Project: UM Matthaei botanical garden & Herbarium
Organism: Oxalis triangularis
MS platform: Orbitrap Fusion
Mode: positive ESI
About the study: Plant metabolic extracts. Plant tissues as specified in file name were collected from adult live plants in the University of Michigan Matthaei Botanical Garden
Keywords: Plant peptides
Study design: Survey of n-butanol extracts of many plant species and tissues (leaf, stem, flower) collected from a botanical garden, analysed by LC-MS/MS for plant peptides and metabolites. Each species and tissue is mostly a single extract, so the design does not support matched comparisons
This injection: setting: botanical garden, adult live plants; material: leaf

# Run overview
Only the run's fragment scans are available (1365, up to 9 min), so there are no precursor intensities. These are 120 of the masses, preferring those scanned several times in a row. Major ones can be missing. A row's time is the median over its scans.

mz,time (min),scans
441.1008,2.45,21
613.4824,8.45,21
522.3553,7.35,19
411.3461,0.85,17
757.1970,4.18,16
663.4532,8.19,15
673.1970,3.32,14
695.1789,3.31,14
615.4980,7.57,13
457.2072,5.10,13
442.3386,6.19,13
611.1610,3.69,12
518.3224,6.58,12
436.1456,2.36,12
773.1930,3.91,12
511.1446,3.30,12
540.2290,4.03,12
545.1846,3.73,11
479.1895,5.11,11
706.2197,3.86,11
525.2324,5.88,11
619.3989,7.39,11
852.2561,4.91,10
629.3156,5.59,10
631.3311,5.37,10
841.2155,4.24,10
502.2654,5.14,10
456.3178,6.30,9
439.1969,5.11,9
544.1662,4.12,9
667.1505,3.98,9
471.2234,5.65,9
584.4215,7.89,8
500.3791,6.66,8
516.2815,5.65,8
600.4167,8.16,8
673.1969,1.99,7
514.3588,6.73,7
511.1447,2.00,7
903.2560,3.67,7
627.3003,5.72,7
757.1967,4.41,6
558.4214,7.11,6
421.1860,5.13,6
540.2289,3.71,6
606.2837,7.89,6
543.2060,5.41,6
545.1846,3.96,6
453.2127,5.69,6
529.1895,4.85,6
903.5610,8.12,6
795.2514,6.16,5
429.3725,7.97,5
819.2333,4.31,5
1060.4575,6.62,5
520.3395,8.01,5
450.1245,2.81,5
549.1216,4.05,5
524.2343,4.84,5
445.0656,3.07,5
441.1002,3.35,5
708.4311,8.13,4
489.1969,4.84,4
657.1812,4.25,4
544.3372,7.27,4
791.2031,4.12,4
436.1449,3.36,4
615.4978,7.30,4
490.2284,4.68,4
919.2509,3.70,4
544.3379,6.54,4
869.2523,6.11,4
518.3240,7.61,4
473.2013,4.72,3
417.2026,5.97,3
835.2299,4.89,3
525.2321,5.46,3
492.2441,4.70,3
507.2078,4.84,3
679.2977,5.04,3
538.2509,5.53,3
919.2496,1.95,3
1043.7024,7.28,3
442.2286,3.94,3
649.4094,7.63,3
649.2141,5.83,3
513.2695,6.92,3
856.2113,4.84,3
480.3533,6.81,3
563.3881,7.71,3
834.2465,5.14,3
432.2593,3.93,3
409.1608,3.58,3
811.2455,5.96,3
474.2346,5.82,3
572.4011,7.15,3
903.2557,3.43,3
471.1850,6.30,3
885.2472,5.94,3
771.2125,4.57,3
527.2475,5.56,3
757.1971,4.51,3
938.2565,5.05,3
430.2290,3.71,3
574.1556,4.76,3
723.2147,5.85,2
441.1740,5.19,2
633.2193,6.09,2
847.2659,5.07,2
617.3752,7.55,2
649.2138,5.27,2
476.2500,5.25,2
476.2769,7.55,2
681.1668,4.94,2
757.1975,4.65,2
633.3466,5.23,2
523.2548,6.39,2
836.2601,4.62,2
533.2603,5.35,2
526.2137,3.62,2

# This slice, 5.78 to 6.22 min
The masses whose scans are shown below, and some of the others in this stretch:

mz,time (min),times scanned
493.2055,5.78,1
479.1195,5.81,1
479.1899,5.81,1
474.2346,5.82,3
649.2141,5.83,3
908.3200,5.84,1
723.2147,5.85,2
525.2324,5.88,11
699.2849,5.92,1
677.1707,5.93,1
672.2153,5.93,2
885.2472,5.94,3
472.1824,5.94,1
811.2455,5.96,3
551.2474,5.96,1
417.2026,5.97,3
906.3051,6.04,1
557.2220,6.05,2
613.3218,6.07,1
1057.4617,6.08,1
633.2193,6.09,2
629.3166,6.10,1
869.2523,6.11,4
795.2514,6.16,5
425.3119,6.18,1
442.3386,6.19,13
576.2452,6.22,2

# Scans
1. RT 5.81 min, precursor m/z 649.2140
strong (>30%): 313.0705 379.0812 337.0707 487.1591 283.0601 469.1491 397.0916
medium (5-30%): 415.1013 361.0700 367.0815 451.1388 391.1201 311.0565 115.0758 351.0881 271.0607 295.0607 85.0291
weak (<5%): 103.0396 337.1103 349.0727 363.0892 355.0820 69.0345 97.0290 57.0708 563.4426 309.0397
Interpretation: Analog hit: Vitexin 2''-O-beta-D-glucoside | O=c1cc(-c2ccc(O)cc2)oc2c(C3OC(CO)C(O)C(O)C3OC3OC(CO)C(O)C(O)C3O)c(O)cc(O)c12 | [M+H]+ | delta +54.0470 | +C4H6. So [M+H]+ of C31H36O15. The formula is firmer than the structure.
Peak assignments: 69.0345 C4H5O+; 85.0291 C4H5O2+; 97.0290 C5H5O2+; 115.0758 C6H11O2+; 271.0607 C15H11O5+; 283.0601 C16H11O5+; 295.0607 C17H11O5+; 311.0565 C17H11O6+; 313.0705 C17H13O6+; 337.0707 C19H13O6+; 349.0727 C20H13O6+; 351.0881 C20H15O6+; 367.0815 C20H15O7+; 379.0812 C21H15O7+; 391.1201 C23H19O6+; 397.0916 C21H17O8+; 451.1388 C25H23O8+; 469.1491 C25H25O9+; 487.1591 C25H27O10+

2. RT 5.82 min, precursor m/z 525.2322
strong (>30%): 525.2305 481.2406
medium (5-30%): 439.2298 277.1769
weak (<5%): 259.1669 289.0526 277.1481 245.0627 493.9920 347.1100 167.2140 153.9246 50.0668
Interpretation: Likely formula C24H38O11 ([M+Na]+, ion C24H38NaO11+).
Peak assignments: 259.1669 C15H24NaO2+; 277.1769 C15H26NaO3+; 289.0526 C9H14NaO9+; 439.2298 C21H36NaO8+ (C3H2O3 lost); 481.2406 C23H38NaO9+ (CO2 lost); 525.2305 precursor

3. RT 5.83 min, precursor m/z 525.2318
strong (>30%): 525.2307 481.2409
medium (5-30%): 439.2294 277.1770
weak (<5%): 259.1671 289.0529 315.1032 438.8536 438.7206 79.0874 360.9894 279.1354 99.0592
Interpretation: Likely formula C24H38O11 ([M+Na]+, ion C24H38NaO11+).
Peak assignments: 259.1671 C15H24NaO2+; 277.1770 C15H26NaO3+; 289.0529 C9H14NaO9+; 439.2294 C21H36NaO8+ (C3H2O3 lost); 481.2409 C23H38NaO9+ (CO2 lost); 525.2307 precursor

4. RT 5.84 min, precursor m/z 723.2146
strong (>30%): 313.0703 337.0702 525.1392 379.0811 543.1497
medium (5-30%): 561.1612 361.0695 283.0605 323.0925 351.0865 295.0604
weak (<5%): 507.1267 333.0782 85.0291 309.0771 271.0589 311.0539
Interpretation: Likely formula C33H38O18 ([M+H]+, ion C33H39O18+).
Peak assignments: 283.0605 C16H11O5+; 295.0604 C17H11O5+; 313.0703 C17H13O6+; 323.0925 C19H15O5+; 337.0702 C19H13O6+; 351.0865 C20H15O6+; 379.0811 C21H15O7+; 525.1392 C27H25O11+; 543.1497 C27H27O12+; 561.1612 C27H29O13+

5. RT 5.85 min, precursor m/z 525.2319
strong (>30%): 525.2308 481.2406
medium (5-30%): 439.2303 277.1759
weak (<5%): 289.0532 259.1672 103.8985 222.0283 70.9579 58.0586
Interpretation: Likely formula C24H38O11 ([M+Na]+, ion C24H38NaO11+).
Peak assignments: 259.1672 C15H24NaO2+; 289.0532 C9H14NaO9+; 439.2303 C21H36NaO8+ (C3H2O3 lost); 481.2406 C23H38NaO9+ (CO2 lost); 525.2308 precursor

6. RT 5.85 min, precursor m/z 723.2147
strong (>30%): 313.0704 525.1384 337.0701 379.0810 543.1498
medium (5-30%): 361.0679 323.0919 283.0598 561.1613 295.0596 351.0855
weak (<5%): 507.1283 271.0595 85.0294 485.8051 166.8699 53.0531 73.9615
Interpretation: Likely formula C33H38O18 ([M+H]+, ion C33H39O18+).
Peak assignments: 283.0598 C16H11O5+; 295.0596 C17H11O5+; 313.0704 C17H13O6+; 323.0919 C19H15O5+; 337.0701 C19H13O6+; 379.0810 C21H15O7+; 525.1384 C27H25O11+; 543.1498 C27H27O12+; 561.1613 C27H29O13+

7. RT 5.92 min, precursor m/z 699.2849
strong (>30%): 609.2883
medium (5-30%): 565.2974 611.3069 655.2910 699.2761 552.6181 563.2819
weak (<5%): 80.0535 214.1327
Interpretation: Tentative formulas, best first: C31H48NaO16+ 0.10.

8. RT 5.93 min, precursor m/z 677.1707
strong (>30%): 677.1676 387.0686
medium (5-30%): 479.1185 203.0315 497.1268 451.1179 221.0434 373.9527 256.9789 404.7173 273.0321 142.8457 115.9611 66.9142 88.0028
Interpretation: Likely formula C29H34O17 ([M+Na]+, ion C29H34NaO17+). Another ion of the same compound would help confirm this.
Peak assignments: 203.0315 C9H8NaO4+; 221.0434 C9H10NaO5+; 387.0686 C17H16NaO9+; 497.1268 C20H26NaO13+; 677.1676 precursor

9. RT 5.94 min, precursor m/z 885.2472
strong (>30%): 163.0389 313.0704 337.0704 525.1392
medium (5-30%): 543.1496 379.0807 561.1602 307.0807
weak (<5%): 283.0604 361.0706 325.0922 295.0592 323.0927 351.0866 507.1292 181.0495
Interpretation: Tentative composition C42H45O21+.
Peak assignments: 163.0389 C9H7O3+; 283.0604 C16H11O5+; 307.0807 C15H15O7+; 313.0704 C17H13O6+; 337.0704 C19H13O6+; 361.0706 C21H13O6+; 379.0807 C21H15O7+; 525.1392 C27H25O11+; 543.1496 C27H27O12+; 561.1602 C27H29O13+

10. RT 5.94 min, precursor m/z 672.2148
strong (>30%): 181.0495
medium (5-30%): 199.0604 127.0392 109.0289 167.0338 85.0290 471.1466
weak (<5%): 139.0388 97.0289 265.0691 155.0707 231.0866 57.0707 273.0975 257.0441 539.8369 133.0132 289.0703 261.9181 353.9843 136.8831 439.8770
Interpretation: Appears at about the same time as scan 8, and the two masses fit one molecule, C29H34O17, as [M+Na]+ there and [M+NH4]+ here. So this ion is probably C29H38NO17+.
Peak assignments: 85.0290 C4H5O2+; 109.0289 C6H5O2+; 127.0392 C6H7O3+; 139.0388 C7H7O3+; 167.0338 C8H7O4+; 181.0495 C9H9O4+; 199.0604 C9H11O5+

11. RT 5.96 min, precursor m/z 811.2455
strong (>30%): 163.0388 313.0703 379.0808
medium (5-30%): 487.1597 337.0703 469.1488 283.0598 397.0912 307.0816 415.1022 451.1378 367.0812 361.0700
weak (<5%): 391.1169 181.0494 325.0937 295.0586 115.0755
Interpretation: Tentative composition C40H43O18+.
Peak assignments: 163.0388 C9H7O3+; 283.0598 C16H11O5+; 307.0816 C15H15O7+; 313.0703 C17H13O6+; 337.0703 C19H13O6+; 361.0700 C21H13O6+; 367.0812 C20H15O7+; 379.0808 C21H15O7+; 397.0912 C21H17O8+; 415.1022 C21H19O9+; 469.1488 C25H25O9+; 487.1597 C25H27O10+

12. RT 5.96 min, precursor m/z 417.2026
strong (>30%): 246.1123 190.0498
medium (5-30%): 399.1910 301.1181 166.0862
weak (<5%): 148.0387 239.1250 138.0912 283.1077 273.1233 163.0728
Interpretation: Likely formula C22H28N2O6 ([M+H]+, ion C22H29N2O6+).
Peak assignments: 166.0862 C9H12NO2+; 190.0498 C10H8NO3+; 246.1123 C14H16NO3+; 301.1181 C16H17N2O4+; 399.1910 C22H27N2O5+ (H2O lost)

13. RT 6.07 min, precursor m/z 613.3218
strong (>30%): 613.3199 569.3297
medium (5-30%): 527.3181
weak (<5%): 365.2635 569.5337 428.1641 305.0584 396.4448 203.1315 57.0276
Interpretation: Tentative composition C29H50NaO12+.
Peak assignments: 527.3181 C26H48NaO9+ (C3H2O3 lost); 569.3297 C28H50NaO10+ (CO2 lost); 613.3199 precursor

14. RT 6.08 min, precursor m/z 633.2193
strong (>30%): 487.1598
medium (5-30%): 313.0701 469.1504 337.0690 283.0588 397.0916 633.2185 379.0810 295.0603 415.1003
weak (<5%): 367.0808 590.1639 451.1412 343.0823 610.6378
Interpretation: Likely formula C31H36O14 ([M+H]+, ion C31H37O14+). Likely class: Flavonoids.
Peak assignments: 295.0603 C17H11O5+; 313.0701 C17H13O6+; 379.0810 C21H15O7+; 397.0916 C21H17O8+; 469.1504 C25H25O9+; 487.1598 C25H27O10+; 633.2185 precursor

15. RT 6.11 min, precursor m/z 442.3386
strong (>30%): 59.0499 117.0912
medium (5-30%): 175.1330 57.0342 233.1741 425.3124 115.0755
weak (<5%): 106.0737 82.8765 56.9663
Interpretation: [M+NH4]+ of C21H44O8, probably PPG (7), CC(O)COC(C)COC(C)COC(C)COC(C)COC(C)COC(C)CO. Likely class: Organooxygen compounds.
Peak assignments: 57.0342 C3H5O+; 59.0499 C3H7O+; 115.0755 C6H11O2+; 117.0912 C6H13O2+; 175.1330 C9H19O3+; 425.3124 C21H45O8+ (NH3 lost)
Structure candidates for C21H44O8 [M+NH4]+, most likely first: 0.86 PPG (7), CC(O)COC(C)COC(C)COC(C)COC(C)COC(C)COC(C)CO; 0.03 CC(O)COCC(C)OCC(C)OCC(C)OCC(C)OCC(C)OCC(C)O; 0.11 something else

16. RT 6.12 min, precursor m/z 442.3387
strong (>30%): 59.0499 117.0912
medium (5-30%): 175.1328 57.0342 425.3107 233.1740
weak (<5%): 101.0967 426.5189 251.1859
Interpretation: [M+NH4]+ of C21H44O8, probably PPG (7), CC(O)COC(C)COC(C)COC(C)COC(C)COC(C)COC(C)CO. Likely class: Organooxygen compounds.
Peak assignments: 57.0342 C3H5O+; 59.0499 C3H7O+; 117.0912 C6H13O2+; 175.1328 C9H19O3+; 425.3107 C21H45O8+ (NH3 lost)
Structure candidates for C21H44O8 [M+NH4]+, most likely first: 0.86 PPG (7), CC(O)COC(C)COC(C)COC(C)COC(C)COC(C)COC(C)CO; 0.03 CC(O)COCC(C)OCC(C)OCC(C)OCC(C)OCC(C)OCC(C)O; 0.11 something else

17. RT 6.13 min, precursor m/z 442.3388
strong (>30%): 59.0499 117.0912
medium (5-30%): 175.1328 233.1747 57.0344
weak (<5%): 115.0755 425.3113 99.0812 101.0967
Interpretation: [M+NH4]+ of C21H44O8, probably PPG (7), CC(O)COC(C)COC(C)COC(C)COC(C)COC(C)COC(C)CO. Likely class: Organooxygen compounds.
Peak assignments: 57.0344 C3H5O+; 59.0499 C3H7O+; 115.0755 C6H11O2+; 117.0912 C6H13O2+; 175.1328 C9H19O3+; 233.1747 C12H25O4+
Structure candidates for C21H44O8 [M+NH4]+, most likely first: 0.86 PPG (7), CC(O)COC(C)COC(C)COC(C)COC(C)COC(C)COC(C)CO; 0.03 CC(O)COCC(C)OCC(C)OCC(C)OCC(C)OCC(C)OCC(C)O; 0.11 something else

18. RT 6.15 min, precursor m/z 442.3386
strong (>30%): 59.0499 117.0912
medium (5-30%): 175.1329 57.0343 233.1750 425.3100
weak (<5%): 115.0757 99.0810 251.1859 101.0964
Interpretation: [M+NH4]+ of C21H44O8, probably PPG (7), CC(O)COC(C)COC(C)COC(C)COC(C)COC(C)COC(C)CO. Likely class: Organooxygen compounds.
Peak assignments: 57.0343 C3H5O+; 59.0499 C3H7O+; 115.0757 C6H11O2+; 117.0912 C6H13O2+; 175.1329 C9H19O3+; 233.1750 C12H25O4+
Structure candidates for C21H44O8 [M+NH4]+, most likely first: 0.86 PPG (7), CC(O)COC(C)COC(C)COC(C)COC(C)COC(C)COC(C)CO; 0.03 CC(O)COCC(C)OCC(C)OCC(C)OCC(C)OCC(C)OCC(C)O; 0.11 something else

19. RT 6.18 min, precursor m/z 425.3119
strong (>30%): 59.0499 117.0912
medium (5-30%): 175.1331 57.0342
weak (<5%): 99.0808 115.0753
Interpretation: Elutes with scan 15, and the two masses fit one molecule, C21H44O8, as [M+NH4]+ there and [M+H]+ here. C21H44O8, seen as [M+H]+. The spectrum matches PPG (7), C(OC(C)COC(C)COC(C)COC(C)CO)C(C)OCC(C)OCC(C)O (MSI level 2). (Organic oxygen compounds > Organooxygen compounds).
Peak assignments: 57.0342 C3H5O+; 59.0499 C3H7O+; 99.0808 C6H11O+; 115.0753 C6H11O2+; 117.0912 C6H13O2+; 175.1331 C9H19O3+

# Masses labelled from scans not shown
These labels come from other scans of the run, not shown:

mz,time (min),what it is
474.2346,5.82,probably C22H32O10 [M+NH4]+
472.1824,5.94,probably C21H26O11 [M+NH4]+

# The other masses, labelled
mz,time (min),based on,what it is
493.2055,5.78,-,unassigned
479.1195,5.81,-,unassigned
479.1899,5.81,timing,probably [M+Na]+ of the molecule that gives 474.2346 (C22H32O10)
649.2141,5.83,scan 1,probably C31H36O15 [M+H]+
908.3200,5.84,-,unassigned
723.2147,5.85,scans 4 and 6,probably C33H38O18 [M+H]+
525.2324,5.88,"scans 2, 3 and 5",probably C24H38O11 [M+Na]+
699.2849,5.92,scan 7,unassigned
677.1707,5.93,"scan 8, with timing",probably [M+Na]+ of the molecule that gives 672.2153 (C29H34O17)
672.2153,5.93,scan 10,probably C29H34O17 [M+NH4]+
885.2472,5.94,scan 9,tentatively C42H45O21+
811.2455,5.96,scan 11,tentatively C40H43O18+
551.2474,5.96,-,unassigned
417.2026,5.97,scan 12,probably C22H28N2O6 [M+H]+
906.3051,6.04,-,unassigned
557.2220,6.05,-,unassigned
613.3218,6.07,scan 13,tentatively C29H50NaO12+
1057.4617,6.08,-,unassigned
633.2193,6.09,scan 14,probably C31H36O14 [M+H]+
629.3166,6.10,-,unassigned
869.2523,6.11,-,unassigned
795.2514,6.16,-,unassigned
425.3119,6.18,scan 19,"putatively PPG (7), C21H44O8 [M+H]+, usually a lab contaminant"
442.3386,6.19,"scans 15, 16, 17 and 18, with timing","probably [M+NH4]+ of the molecule that gives 425.3119 (putatively PPG (7)), usually a lab contaminant"
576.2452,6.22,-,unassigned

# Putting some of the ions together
- At 5.82 min, 2 masses probably come from one molecule, C22H32O10: 474.2346 [M+NH4]+ and 479.1899 [M+Na]+.
- At 5.93 min, 2 masses probably come from one molecule, C29H34O17: 672.2153 [M+NH4]+ and 677.1707 [M+Na]+.
- At 6.18 min, 2 masses probably come from one molecule, putatively PPG (7) (C21H44O8), usually a lab contaminant: 425.3119 [M+H]+ and 442.3386 [M+NH4]+.